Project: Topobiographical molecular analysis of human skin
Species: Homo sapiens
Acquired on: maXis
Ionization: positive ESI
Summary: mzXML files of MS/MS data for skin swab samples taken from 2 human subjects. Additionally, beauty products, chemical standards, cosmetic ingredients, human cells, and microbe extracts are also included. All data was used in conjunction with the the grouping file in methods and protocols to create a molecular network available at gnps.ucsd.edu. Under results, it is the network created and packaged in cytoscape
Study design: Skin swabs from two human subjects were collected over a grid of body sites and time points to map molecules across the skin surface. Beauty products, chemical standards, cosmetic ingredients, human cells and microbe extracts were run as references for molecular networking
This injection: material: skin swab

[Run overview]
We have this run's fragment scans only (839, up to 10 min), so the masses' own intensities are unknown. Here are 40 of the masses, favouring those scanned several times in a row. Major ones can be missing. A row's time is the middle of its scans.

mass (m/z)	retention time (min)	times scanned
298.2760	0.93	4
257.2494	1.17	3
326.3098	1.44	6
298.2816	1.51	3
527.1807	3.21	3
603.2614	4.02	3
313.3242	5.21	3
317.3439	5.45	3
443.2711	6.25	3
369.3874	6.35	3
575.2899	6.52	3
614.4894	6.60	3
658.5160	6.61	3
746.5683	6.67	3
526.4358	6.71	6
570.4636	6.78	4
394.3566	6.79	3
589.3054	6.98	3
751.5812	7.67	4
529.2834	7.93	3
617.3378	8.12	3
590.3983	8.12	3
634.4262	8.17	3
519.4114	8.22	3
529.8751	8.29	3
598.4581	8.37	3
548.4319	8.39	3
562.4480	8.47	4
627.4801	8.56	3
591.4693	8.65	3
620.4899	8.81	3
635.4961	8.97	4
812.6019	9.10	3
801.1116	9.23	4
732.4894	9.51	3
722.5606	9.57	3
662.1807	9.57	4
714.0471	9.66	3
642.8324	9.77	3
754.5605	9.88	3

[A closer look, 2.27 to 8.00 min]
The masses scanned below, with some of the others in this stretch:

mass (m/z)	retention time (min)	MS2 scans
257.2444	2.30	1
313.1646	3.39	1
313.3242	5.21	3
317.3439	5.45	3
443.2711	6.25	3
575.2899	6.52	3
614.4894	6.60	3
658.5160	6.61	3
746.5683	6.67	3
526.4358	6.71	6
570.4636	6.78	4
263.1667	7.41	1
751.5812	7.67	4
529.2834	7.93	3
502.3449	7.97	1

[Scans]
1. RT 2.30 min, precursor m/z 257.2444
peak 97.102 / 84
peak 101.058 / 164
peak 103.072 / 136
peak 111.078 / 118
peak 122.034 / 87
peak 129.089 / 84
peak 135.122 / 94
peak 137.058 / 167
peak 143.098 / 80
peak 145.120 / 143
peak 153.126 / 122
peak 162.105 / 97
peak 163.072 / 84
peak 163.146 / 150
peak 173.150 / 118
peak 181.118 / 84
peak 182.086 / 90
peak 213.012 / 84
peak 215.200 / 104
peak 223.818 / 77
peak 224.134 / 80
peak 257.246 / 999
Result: Ion formula C16H33O2+; adduct and structure open. A better scan would help confirm this.

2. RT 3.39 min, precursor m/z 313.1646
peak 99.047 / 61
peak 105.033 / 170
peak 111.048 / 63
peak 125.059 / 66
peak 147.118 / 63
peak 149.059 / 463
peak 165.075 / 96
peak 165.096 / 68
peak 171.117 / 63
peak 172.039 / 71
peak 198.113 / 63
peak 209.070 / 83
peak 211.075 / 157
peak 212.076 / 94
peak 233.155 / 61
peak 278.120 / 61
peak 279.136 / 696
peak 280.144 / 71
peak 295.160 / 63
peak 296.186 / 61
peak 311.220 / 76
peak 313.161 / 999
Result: Ion formula probably C14H26NaO6+. Another ion of the same compound would help confirm this.

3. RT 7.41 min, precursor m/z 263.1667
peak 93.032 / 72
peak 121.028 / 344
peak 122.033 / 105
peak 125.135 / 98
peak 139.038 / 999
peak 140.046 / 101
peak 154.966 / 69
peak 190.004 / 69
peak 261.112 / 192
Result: Fragment formulas: 139.038 C7H7O3+, 121.028 C7H5O2+, 93.032 C6H5O+. Tentatively Homosalate, CC1CC(OC(=O)c2ccccc2O)CC(C)(C)C1 (C16H22O3, [M+H]+). Estimated probability 0.55.
Ranked candidates for C16H22O3 [M+H]+:
- Homosalate, CC1CC(OC(=O)c2ccccc2O)CC(C)(C)C1, p=0.55
- [(E)-non-6-enyl] 4-hydroxybenzoate, CCC=CCCCCCOC(=O)c1ccc(O)cc1, p=0.20
- none of these, p=0.25

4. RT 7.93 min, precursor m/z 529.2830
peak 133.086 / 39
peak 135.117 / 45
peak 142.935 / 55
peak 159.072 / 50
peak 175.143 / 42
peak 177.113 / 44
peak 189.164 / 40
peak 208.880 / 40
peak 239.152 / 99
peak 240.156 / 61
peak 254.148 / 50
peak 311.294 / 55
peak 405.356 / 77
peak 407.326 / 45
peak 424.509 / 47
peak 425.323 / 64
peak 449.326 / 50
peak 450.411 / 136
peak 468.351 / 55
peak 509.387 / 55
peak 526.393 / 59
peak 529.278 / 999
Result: Mass differences fit SO3 to 449.326. Ion formula probably C27H45O8S+. This spectrum alone may not be enough to confirm it.

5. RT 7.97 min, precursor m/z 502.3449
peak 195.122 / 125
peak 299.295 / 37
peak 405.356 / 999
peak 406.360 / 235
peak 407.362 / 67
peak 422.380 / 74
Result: Assigned ions: 405.356 C23H49O5+, 195.122 C8H19O5+. [M+NH4]+ of C23H48O8S; a weak lead is CCCCCCCCCCCCCCCOCCOCCOCCOCCOS(=O)(=O)O or something close to it. Estimated probability 0.53.

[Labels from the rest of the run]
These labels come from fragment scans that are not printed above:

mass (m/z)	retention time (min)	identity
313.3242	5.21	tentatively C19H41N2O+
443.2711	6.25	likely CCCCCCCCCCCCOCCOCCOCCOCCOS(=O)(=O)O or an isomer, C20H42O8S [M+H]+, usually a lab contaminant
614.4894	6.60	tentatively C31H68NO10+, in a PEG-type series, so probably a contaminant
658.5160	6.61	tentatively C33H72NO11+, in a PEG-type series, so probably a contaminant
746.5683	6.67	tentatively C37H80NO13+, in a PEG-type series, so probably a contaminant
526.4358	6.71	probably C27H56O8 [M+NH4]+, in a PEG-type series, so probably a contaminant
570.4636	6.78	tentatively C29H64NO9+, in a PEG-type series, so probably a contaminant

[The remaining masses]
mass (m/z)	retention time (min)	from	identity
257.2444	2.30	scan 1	probably C16H33O2+
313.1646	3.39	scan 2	tentatively C14H26NaO6+
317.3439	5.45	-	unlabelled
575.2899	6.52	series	likely a PEG-type polymer or detergent, one of a series with steps of C2H4O
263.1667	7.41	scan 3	tentatively Homosalate, C16H22O3 [M+H]+, usually a lab contaminant
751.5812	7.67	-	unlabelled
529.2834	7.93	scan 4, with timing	tentatively C27H45O8S+, though it may just be [M+2Na-H]+ of the molecule that gives 502.3449 (tentatively CCCCCCCCCCCCCCCOCCOCCOCCOCCOS(=O)(=O)O or an isomer), usually a lab contaminant
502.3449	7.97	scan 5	tentatively CCCCCCCCCCCCCCCOCCOCCOCCOCCOS(=O)(=O)O or an isomer, C23H48O8S [M+NH4]+, usually a lab contaminant